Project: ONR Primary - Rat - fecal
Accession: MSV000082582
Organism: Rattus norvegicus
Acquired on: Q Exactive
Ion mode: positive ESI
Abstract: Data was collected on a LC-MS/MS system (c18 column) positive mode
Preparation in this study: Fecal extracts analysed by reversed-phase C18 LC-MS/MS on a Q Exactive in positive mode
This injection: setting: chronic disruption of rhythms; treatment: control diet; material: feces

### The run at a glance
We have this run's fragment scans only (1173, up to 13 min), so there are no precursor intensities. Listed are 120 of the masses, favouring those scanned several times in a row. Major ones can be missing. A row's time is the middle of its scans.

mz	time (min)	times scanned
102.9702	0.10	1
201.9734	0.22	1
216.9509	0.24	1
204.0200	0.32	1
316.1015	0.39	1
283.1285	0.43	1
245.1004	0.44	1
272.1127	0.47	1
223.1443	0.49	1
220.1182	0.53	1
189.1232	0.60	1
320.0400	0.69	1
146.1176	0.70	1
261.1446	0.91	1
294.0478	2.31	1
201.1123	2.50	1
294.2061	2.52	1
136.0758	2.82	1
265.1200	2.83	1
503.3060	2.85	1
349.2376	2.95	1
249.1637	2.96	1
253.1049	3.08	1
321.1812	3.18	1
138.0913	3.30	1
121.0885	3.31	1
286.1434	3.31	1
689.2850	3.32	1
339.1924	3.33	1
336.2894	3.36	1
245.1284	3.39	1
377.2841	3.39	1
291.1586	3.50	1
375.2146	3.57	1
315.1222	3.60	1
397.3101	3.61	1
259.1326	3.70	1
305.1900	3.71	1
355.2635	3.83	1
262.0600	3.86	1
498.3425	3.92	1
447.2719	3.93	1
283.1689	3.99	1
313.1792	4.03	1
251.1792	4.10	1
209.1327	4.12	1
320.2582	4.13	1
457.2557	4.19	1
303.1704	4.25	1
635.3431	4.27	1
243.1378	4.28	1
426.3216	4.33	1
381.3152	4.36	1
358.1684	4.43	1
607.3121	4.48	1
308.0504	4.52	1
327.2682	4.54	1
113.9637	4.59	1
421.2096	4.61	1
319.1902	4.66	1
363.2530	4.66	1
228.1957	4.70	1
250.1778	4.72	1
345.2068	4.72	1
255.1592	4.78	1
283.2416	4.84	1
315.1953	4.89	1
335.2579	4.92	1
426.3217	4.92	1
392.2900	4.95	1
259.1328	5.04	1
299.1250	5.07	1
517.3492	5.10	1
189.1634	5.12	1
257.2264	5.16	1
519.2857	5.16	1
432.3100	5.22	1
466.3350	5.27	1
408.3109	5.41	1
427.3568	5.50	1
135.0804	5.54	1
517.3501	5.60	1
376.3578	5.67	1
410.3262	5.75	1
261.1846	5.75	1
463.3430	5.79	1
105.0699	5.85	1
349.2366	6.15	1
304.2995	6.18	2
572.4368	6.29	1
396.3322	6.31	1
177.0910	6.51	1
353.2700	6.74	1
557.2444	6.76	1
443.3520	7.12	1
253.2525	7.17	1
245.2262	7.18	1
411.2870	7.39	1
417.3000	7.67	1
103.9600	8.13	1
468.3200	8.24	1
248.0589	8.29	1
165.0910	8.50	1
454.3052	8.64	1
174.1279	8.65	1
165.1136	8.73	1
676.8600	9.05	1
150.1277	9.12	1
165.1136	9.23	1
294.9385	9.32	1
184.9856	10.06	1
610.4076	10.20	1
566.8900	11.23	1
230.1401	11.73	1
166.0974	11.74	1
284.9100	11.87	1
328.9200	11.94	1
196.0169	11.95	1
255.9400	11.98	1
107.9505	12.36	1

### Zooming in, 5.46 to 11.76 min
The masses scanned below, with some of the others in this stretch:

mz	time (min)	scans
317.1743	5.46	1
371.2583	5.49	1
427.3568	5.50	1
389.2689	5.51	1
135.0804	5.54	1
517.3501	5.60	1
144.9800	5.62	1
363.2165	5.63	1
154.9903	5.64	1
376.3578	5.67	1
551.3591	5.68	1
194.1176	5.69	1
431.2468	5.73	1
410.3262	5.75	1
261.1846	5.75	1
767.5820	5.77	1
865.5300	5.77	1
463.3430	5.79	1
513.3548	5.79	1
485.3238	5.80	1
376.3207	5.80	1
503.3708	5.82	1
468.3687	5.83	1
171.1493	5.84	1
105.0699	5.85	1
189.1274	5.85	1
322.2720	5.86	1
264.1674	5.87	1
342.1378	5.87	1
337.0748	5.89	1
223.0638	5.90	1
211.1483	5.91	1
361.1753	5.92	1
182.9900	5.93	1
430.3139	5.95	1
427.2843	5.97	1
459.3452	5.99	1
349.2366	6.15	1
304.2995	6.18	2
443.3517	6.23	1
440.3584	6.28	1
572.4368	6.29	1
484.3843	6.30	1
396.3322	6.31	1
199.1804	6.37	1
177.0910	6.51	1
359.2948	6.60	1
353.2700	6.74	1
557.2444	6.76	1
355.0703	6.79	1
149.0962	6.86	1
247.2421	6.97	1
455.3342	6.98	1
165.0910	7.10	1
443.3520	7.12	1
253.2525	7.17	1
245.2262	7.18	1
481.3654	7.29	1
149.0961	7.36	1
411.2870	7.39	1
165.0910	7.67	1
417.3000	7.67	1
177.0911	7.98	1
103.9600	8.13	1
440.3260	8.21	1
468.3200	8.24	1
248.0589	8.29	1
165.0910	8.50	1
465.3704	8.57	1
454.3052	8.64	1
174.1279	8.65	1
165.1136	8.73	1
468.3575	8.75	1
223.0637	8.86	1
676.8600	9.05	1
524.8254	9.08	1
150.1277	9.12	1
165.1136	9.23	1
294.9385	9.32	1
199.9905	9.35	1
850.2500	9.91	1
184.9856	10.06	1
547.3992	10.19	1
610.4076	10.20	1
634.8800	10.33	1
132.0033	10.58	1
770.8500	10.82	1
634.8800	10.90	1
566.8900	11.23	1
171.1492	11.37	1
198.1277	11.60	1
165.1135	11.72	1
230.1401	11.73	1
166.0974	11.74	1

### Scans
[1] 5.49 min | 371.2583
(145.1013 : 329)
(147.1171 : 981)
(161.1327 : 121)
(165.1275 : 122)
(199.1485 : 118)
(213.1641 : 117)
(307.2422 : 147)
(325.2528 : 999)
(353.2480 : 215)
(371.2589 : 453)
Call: Composition C24H35O3+; not identified further. Class: Steroids and steroid derivatives.
Annotated peaks:
- 145.1013 = C11H13+
- 147.1171 = C11H15+
- 161.1327 = C12H17+
- 165.1275 = C11H17O+
- 199.1485 = C15H19+ (C9H16O3 lost)
- 213.1641 = C16H21+ (C8H14O3 lost)
- 307.2422 = C23H31+ (CH2O2 + H2O lost)
- 325.2528 = C23H33O+ (CH2O2 lost)
- 353.2480 = C24H33O2+ (H2O lost)
- 371.2589 = C24H35O3+ precursor

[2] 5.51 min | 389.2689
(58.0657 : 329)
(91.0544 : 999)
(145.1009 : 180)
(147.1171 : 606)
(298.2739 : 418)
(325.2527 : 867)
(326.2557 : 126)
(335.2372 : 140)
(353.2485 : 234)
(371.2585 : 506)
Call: Ion C24H37O4+, likely [M+H]+ of C24H36O4; structure open. Class: Steroids and steroid derivatives.
Structure candidates for C24H36O4 [M+H]+, most likely first:
- 3,12-Diketocholanic acid, CC(CCC(=O)O)C1CCC2C3CCC4CC(=O)CCC4(C)C3CC(=O)C12C 0.48
- 7,12-Dioxo-5beta-cholan-24-oic acid, CC(CCC(=O)O)C1CCC2C3C(=O)CC4CCCCC4(C)C3CC(=O)C12C 0.04
- CC(CCC(=O)O)C1CCC2C3CCC4CCCC(=O)C4(C)C3CC(=O)C12C 0.04
- 3,7-Diketocholanic acid, CC(CCC(=O)O)C1CCC2C3C(=O)CC4CC(=O)CCC4(C)C3CCC12C 0.03
- none of these 0.41
Annotated peaks:
- 91.0544 = C7H7+
- 145.1009 = C11H13+
- 147.1171 = C11H15+
- 325.2527 = C23H33O+ (CH2O2 + H2O lost)
- 335.2372 = C24H31O+ (3 H2O lost)
- 353.2485 = C24H33O2+ (2 H2O lost)
- 371.2585 = C24H35O3+ (H2O lost)

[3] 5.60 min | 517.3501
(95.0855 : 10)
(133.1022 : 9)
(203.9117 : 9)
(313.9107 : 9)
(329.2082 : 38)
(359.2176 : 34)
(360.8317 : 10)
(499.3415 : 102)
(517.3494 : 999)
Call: Ion C29H50NaO6+, likely [M+Na]+ of C29H50O6; structure open. Class: Steroids and steroid derivatives.
Structure candidates for C29H50O6 [M+Na]+, most likely first:
- 28-homobrassinolide, CCC(C(C)C)C(O)C(O)C(C)C1CCC2C3COC(=O)C4CC(O)C(O)CC4(C)C3CCC12C 0.12
- none of these 0.88
Annotated peaks:
- 95.0855 = C7H11+
- 133.1022 = C10H13+
- 329.2082 = C19H30NaO3+ (C10H20O3 lost)
- 499.3415 = C29H48NaO5+ (H2O lost)
- 517.3494 = C29H50NaO6+ precursor

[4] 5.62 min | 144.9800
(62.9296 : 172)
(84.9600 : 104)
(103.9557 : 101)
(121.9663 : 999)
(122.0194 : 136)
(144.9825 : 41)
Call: Likely inorganic or metal-containing ion.

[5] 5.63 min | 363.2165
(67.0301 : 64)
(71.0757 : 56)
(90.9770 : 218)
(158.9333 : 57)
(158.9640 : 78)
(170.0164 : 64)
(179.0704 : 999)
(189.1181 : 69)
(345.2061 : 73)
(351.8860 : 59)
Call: Ion formula probably C21H31O5+.
Annotated peaks:
- 179.0704 = C10H11O3+ (C11H20O2 lost)
- 345.2061 = C21H29O4+ (H2O lost)

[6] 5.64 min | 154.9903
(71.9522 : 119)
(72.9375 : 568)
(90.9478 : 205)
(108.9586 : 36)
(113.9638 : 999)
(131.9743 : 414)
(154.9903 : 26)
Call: Likely inorganic or metal-containing ion.

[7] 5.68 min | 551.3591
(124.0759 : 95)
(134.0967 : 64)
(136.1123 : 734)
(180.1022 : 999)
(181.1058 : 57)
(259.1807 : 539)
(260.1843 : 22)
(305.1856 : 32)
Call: Low-mass fragments fit 136.1123 C9H14N+, 134.0967 C9H12N+, 124.0759 C7H10NO+. Tentative formulas, best first: C32H47N4O4+ 0.13.

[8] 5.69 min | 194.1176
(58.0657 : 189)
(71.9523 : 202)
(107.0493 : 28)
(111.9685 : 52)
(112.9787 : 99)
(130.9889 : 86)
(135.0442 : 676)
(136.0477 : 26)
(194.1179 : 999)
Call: Ion C11H16NO2+, likely [M]+ of C11H16NO2; structure open.
Structure candidates for C11H16NO2 [M]+, most likely first:
- (4-carboxyphenyl)methyl-trimethylazanium, C[N+](C)(C)Cc1ccc(C(=O)O)cc1 0.48
- (3-carboxyphenyl)methyl-trimethylazanium, C[N+](C)(C)Cc1cccc(C(=O)O)c1 0.03
- none of these 0.49
Annotated peaks:
- 58.0657 = C3H8N+ (C8H8O2 lost)
- 107.0493 = C7H7O+ (C4H9NO lost)
- 135.0442 = C8H7O2+ (C3H9N lost)
- 194.1179 = C11H16NO2+ precursor

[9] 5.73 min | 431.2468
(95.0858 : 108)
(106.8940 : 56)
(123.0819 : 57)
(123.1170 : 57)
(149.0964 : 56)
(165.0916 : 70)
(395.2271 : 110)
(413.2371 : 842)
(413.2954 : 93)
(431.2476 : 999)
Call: Losses from the precursor: H2O to 413.2371, 2 H2O to 395.2271. Low-mass fragments fit 165.0916 C10H13O2+, 149.0964 C10H13O+, 123.1170 C9H15+, 95.0858 C7H11+.

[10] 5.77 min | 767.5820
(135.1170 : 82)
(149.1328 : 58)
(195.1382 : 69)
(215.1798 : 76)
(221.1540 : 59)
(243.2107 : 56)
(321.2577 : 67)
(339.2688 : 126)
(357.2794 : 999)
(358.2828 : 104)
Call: Tentatively CC(CCC(=O)OC1CCC2(C)C(CCC3C2CC(O)C2(C)C(C(C)CCC(=O)O)CCC32)C1)C1CCC2C3CCC4CC(O)CCC4(C)C3CC(O)C12C or a related isomer (C48H78O7, [M+H]+). Class: Steroids and steroid derivatives.
Annotated peaks:
- 135.1170 = C10H15+
- 149.1328 = C11H17+
- 195.1382 = C12H19O2+
- 215.1798 = C16H23+
- 221.1540 = C14H21O2+
- 243.2107 = C18H27+
- 321.2577 = C24H33+
- 339.2688 = C24H35O+
- 357.2794 = C24H37O2+

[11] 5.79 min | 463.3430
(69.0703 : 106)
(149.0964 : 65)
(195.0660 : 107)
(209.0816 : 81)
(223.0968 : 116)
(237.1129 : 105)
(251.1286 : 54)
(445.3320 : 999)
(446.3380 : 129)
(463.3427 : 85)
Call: Ion formula probably C28H47O5+.
Annotated peaks:
- 69.0703 = C5H9+
- 149.0964 = C10H13O+
- 195.0660 = C10H11O4+
- 209.0816 = C11H13O4+
- 223.0968 = C12H15O4+
- 237.1129 = C13H17O4+
- 251.1286 = C14H19O4+
- 445.3320 = C28H45O4+ (H2O lost)
- 463.3427 = C28H47O5+ precursor

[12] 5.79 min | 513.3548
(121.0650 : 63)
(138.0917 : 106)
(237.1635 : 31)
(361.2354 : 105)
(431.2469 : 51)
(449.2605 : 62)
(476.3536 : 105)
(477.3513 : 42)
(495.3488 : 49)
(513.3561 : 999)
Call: Ion C30H50NaO5+, likely [M+Na]+ of C30H50O5; structure open.

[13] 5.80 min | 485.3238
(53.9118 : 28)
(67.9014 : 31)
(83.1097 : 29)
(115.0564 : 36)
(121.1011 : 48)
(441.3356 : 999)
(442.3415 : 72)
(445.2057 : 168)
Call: Losses from the precursor: CO2 to 441.3356. Tentative formulas, best first: C23H50O8P+ 0.27.

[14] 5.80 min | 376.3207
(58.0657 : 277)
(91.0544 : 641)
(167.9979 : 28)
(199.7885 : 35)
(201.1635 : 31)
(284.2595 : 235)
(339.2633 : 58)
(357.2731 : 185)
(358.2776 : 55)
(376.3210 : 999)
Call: Ion C24H42NO2+, likely [M]+ of C24H42NO2; structure open. Class: Benzene and substituted derivatives.
Structure candidates for C24H42NO2 [M]+, most likely first:
- C[N+](C)(CCCCCCCCCCCCCCC(=O)O)Cc1ccccc1 (in silico) 0.18
- none of these 0.82
Annotated peaks:
- 58.0657 = C3H8N+
- 91.0544 = C7H7+
- 201.1635 = C15H21+ (C9H21NO2 lost)
- 284.2595 = C17H34NO2+ (C7H8 lost)
- 376.3210 = C24H42NO2+ precursor

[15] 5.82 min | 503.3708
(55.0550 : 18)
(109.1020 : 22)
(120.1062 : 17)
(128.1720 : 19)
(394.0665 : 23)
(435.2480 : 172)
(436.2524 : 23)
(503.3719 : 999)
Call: Low-mass fragments fit 109.1020 C8H13+, 55.0550 C4H7+.

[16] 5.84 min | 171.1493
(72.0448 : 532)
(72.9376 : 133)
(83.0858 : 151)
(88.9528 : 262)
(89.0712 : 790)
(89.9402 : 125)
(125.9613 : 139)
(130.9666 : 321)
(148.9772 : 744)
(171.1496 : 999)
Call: Tentatively 3-Cyclohexyl-1,1-dimethylurea, CN(C)C(=O)NC1CCCCC1 (C9H18N2O, [M+H]+).

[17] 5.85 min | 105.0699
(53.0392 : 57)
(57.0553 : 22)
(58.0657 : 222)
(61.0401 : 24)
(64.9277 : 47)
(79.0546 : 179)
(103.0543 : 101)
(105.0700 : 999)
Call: Composition C8H9+; not identified further. This scan alone may not settle the call.

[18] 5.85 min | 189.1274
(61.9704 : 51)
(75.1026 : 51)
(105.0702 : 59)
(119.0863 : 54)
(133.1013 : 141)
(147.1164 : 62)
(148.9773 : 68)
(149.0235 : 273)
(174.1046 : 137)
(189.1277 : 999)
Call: Composition C13H17O+; not identified further.

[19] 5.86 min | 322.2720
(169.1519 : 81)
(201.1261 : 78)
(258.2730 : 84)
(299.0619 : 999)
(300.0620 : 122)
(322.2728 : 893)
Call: Composition C18H37NNaO2+; not identified further. Another ion of the same compound would help confirm this. Much of the strong signal is not assigned to this ion.

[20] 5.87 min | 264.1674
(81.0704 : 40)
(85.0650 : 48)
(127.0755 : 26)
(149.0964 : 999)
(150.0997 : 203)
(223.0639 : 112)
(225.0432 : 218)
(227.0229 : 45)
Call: Ion formula probably C16H23O3+. What was isolated is the M+1 isotope of that ion.

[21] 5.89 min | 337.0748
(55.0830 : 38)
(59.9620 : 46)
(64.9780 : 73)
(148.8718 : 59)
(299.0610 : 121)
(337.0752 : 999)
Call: Likely siloxane background ion. This scan alone may not settle the call.

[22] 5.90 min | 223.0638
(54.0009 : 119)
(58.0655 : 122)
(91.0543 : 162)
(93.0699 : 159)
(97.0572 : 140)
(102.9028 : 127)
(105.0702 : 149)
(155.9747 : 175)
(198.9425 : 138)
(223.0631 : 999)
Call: Likely inorganic or metal-containing ion. This scan alone may not settle the call.

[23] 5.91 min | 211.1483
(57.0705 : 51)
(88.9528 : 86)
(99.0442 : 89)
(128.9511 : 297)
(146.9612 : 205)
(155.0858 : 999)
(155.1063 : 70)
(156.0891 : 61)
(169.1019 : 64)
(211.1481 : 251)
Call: Composition C16H19+; not identified further. This scan alone may not settle the call.
Annotated peaks:
- 57.0705 = C4H9+ (C12H10 lost)
- 155.0858 = C12H11+ (C4H8 lost)
- 169.1019 = C13H13+ (C3H6 lost)
- 211.1481 = C16H19+ precursor

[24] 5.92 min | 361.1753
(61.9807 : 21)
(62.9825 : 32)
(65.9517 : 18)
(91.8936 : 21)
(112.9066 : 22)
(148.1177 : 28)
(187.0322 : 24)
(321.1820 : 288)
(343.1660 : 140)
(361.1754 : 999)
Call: Losses from the precursor: H2O to 343.1660. Tentative formulas, best first: C19H25N2O5+ 0.61. If right, neutral C19H24N2O5, [M+H]+.

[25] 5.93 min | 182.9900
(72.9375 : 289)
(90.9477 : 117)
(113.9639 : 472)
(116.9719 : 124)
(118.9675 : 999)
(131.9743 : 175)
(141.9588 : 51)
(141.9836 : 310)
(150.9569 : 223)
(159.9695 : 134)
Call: Likely inorganic or metal-containing ion.

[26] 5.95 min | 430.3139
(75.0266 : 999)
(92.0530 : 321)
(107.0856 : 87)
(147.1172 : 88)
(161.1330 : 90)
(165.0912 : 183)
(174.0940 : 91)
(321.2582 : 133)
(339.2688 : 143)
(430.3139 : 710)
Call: Likely CSCCNC(=O)CCC(C)C1CCC2C3CCC4CC(O)CCC4(C)C3CC(O)C12C (C27H47NO3S, [M+H-2H2O]+).
Structure candidates for C27H47NO3S [M+H-2H2O]+, most likely first:
- CSCCNC(=O)CCC(C)C1CCC2C3CCC4CC(O)CCC4(C)C3CC(O)C12C 0.71
- none of these 0.29
Annotated peaks:
- 75.0266 = C3H7S+
- 92.0530 = C3H10NS+
- 107.0856 = C8H11+
- 147.1172 = C11H15+
- 161.1330 = C12H17+
- 174.0940 = C8H16NOS+ from *C(C)CCC(=O)NCCSC
- 321.2582 = C24H33+
- 339.2688 = C24H35O+ (C3H9NS lost)
- 430.3139 = C27H44NOS+ precursor

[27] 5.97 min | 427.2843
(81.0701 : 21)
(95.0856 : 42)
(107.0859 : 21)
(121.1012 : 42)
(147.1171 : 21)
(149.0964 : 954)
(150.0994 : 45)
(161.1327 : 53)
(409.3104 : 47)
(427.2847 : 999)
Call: Ion formula probably C27H39O4+.
Annotated peaks:
- 95.0856 = C7H11+
- 121.1012 = C9H13+
- 149.0964 = C10H13O+
- 161.1327 = C12H17+
- 427.2847 = C27H39O4+ precursor

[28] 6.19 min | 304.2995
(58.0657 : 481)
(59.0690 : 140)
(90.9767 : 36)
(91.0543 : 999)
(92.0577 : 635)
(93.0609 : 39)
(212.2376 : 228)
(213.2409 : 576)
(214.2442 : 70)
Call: Benzododecinium, CCCCCCCCCCCC[N+](C)(C)Cc1ccccc1 or a close isomer (C21H38N, [M]+). Class: Benzene and substituted derivatives.
Annotated peaks:
- 58.0657 = C3H8N+
- 91.0543 = C7H7+
- 212.2376 = C14H30N+ (C7H8 lost)

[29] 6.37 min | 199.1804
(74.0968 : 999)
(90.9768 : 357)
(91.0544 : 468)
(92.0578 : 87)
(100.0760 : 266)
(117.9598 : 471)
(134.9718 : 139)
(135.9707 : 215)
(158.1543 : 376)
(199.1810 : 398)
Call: Composition C11H23N2O+; not identified further. Class: Organic carbonic acids and derivatives.
Annotated peaks:
- 74.0968 = C4H12N+ (C7H11NO lost)
- 91.0544 = C7H7+
- 100.0760 = C5H10NO+ (C6H13N lost)
- 158.1543 = C9H20NO+ (C2H3N lost)
- 199.1810 = C11H23N2O+ precursor

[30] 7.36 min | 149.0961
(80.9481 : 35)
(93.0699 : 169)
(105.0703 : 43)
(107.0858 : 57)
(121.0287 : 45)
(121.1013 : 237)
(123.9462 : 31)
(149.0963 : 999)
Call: Composition C10H13O+; not identified further.
Structure candidates for C10H12O [M+H]+, most likely first:
- Mesitaldehyde, Cc1cc(C)c(C=O)c(C)c1 0.09
- Cuminaldehyde, CC(C)c1ccc(C=O)cc1 0.03
- 2,4,5-trimethylbenzaldehyde, Cc1cc(C)c(C=O)cc1C 0.03
- none of these 0.85
Annotated peaks:
- 93.0699 = C7H9+ (C3H4O lost)
- 105.0703 = C8H9+ (C2H4O lost)
- 107.0858 = C8H11+ (C2H2O lost)
- 121.1013 = C9H13+ (CO lost)
- 149.0963 = C10H13O+ precursor

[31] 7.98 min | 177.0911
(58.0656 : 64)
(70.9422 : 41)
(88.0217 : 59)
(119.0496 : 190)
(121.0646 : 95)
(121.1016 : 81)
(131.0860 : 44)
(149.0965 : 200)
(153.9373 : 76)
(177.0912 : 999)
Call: Composition C11H13O2+; not identified further.
Annotated peaks:
- 119.0496 = C8H7O+ (C3H6O lost)
- 121.0646 = C8H9O+ (C3H4O lost)
- 121.1016 = C9H13+ (C2O2 lost)
- 131.0860 = C10H11+ (CH2O2 lost)
- 149.0965 = C10H13O+ (CO lost)
- 177.0912 = C11H13O2+ precursor

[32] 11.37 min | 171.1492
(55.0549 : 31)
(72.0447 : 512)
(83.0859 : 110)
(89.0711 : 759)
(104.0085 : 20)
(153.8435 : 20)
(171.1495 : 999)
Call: Ion C9H19N2O+, likely [M+H]+ of C9H18N2O; structure open.
Structure candidates for C9H18N2O [M+H]+, most likely first:
- 3-Cyclohexyl-1,1-dimethylurea, CN(C)C(=O)NC1CCCCC1 0.28
- none of these 0.72
Annotated peaks:
- 55.0549 = C4H7+ (C5H12N2O lost)
- 72.0447 = C3H6NO+ (C6H13N lost)
- 83.0859 = C6H11+ (C3H8N2O lost)
- 89.0711 = C3H9N2O+ (C6H10 lost)
- 171.1495 = C9H19N2O+ precursor

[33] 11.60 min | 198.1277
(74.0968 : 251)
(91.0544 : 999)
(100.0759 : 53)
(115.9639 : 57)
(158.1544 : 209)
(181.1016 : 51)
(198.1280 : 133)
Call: Composition C14H16N+; not identified further. Class: Benzene and substituted derivatives.
Annotated peaks:
- 91.0544 = C7H7+ (C7H9N lost)
- 181.1016 = C14H13+ (NH3 lost)
- 198.1280 = C14H16N+ precursor

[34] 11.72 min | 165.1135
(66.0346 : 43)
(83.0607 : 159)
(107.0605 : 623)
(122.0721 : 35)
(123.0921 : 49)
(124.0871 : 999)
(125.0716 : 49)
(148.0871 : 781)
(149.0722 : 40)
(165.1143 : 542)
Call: Composition C8H13N4+; not identified further.
Annotated peaks:
- 66.0346 = C4H4N+ (C4H9N3 lost)
- 83.0607 = C4H7N2+ (C4H6N2 lost)
- 107.0605 = C6H7N2+ (C2H6N2 lost)
- 123.0921 = C7H11N2+ (CH2N2 lost)
- 124.0871 = C6H10N3+ (C2H3N lost)
- 148.0871 = C8H10N3+ (NH3 lost)
- 165.1143 = C8H13N4+ precursor

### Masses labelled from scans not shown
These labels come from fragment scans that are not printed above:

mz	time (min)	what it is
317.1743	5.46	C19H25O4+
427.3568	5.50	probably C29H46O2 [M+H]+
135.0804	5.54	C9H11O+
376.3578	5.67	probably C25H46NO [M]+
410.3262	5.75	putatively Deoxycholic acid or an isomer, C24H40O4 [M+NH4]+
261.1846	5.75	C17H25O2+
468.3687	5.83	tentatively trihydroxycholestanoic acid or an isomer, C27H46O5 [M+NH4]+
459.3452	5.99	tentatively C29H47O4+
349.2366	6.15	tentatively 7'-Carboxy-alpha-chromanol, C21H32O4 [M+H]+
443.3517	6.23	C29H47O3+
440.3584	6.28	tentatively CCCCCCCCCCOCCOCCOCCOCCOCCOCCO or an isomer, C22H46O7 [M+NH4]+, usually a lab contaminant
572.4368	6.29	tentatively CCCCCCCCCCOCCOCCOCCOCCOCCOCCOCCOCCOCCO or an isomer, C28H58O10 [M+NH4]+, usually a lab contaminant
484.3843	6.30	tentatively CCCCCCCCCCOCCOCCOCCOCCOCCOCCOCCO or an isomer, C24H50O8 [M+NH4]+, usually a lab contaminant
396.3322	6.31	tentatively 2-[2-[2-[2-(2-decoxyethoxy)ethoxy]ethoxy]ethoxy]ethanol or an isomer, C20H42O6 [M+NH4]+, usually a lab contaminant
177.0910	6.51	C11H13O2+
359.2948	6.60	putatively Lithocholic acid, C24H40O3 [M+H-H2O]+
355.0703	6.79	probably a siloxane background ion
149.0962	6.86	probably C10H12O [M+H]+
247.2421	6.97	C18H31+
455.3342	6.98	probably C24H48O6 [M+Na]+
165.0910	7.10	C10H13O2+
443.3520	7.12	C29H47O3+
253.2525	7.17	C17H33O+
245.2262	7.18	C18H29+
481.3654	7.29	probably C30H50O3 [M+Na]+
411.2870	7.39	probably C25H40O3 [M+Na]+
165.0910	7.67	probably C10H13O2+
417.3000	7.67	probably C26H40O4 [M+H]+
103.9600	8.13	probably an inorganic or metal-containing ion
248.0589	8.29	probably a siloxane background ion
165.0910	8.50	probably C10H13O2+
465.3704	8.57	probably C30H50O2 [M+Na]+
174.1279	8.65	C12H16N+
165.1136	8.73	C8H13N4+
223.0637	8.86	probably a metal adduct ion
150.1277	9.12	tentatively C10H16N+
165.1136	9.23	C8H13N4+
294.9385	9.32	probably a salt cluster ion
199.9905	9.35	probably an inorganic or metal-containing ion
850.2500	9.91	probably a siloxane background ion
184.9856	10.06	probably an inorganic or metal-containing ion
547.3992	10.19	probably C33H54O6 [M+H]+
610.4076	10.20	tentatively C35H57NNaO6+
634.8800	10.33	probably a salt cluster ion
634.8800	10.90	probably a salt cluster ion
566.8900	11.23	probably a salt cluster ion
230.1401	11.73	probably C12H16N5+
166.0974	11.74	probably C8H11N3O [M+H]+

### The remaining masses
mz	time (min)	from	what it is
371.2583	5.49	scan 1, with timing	probably [M+H-H2O]+ of the molecule that gives 389.2689 (C24H36O4)
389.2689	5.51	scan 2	probably C24H36O4 [M+H]+
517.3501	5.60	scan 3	probably C29H50O6 [M+Na]+
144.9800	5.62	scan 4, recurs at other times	probably an inorganic or metal-containing ion (perhaps background, or a peak's tail)
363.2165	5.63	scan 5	tentatively C21H31O5+
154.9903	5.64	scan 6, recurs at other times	probably an inorganic or metal-containing ion (perhaps background, or a peak's tail)
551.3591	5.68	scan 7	not assigned
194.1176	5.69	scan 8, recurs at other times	probably C11H16NO2 [M]+ (perhaps background, or a peak's tail)
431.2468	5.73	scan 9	not assigned
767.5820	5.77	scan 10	tentatively CC(CCC(=O)OC1CCC2(C)C(CCC3C2CC(O)C2(C)C(C(C)CCC(=O)O)CCC32)C1)C1CCC2C3CCC4CC(O)CCC4(C)C3CC(O)C12C or an isomer, C48H78O7 [M+H]+
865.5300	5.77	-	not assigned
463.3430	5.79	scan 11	tentatively C28H47O5+
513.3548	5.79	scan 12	probably C30H50O5 [M+Na]+
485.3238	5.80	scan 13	not assigned
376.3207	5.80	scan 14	probably C24H42NO2 [M]+
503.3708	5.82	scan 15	not assigned
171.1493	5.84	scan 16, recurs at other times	tentatively 3-Cyclohexyl-1,1-dimethylurea, C9H18N2O [M+H]+ (perhaps background, or a peak's tail)
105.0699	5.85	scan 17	probably C8H9+
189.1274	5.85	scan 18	probably C13H17O+
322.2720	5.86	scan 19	probably C18H37NNaO2+ (the spectrum may be mixed)
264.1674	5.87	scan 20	perhaps an isotope peak of C16H23O3+
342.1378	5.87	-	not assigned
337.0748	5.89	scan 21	probably a siloxane background ion
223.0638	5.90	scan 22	probably an inorganic or metal-containing ion
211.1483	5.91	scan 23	probably C16H19+
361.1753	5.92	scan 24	not assigned
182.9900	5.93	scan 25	probably an inorganic or metal-containing ion
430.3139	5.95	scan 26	likely CSCCNC(=O)CCC(C)C1CCC2C3CCC4CC(O)CCC4(C)C3CC(O)C12C, C27H47NO3S [M+H-2H2O]+
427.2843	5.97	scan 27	tentatively C27H39O4+
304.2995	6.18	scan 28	Benzododecinium or an isomer, C21H38N [M]+, usually a lab contaminant
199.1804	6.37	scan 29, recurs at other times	C11H23N2O+ (perhaps background, or a peak's tail)
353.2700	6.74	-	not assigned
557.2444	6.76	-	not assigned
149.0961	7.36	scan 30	C10H13O+
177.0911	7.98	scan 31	C11H13O2+
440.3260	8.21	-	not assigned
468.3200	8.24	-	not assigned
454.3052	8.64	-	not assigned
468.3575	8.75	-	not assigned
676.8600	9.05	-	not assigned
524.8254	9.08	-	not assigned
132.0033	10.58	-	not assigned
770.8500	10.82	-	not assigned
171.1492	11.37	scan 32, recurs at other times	probably C9H18N2O [M+H]+ (perhaps background, or a peak's tail)
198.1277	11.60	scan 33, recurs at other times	C14H16N+ (perhaps background, or a peak's tail)
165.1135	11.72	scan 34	C8H13N4+

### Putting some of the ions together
- At 5.51 min, 2 masses probably come from one molecule, C24H36O4: 389.2689 [M+H]+ and 371.2583 [M+H-H2O]+.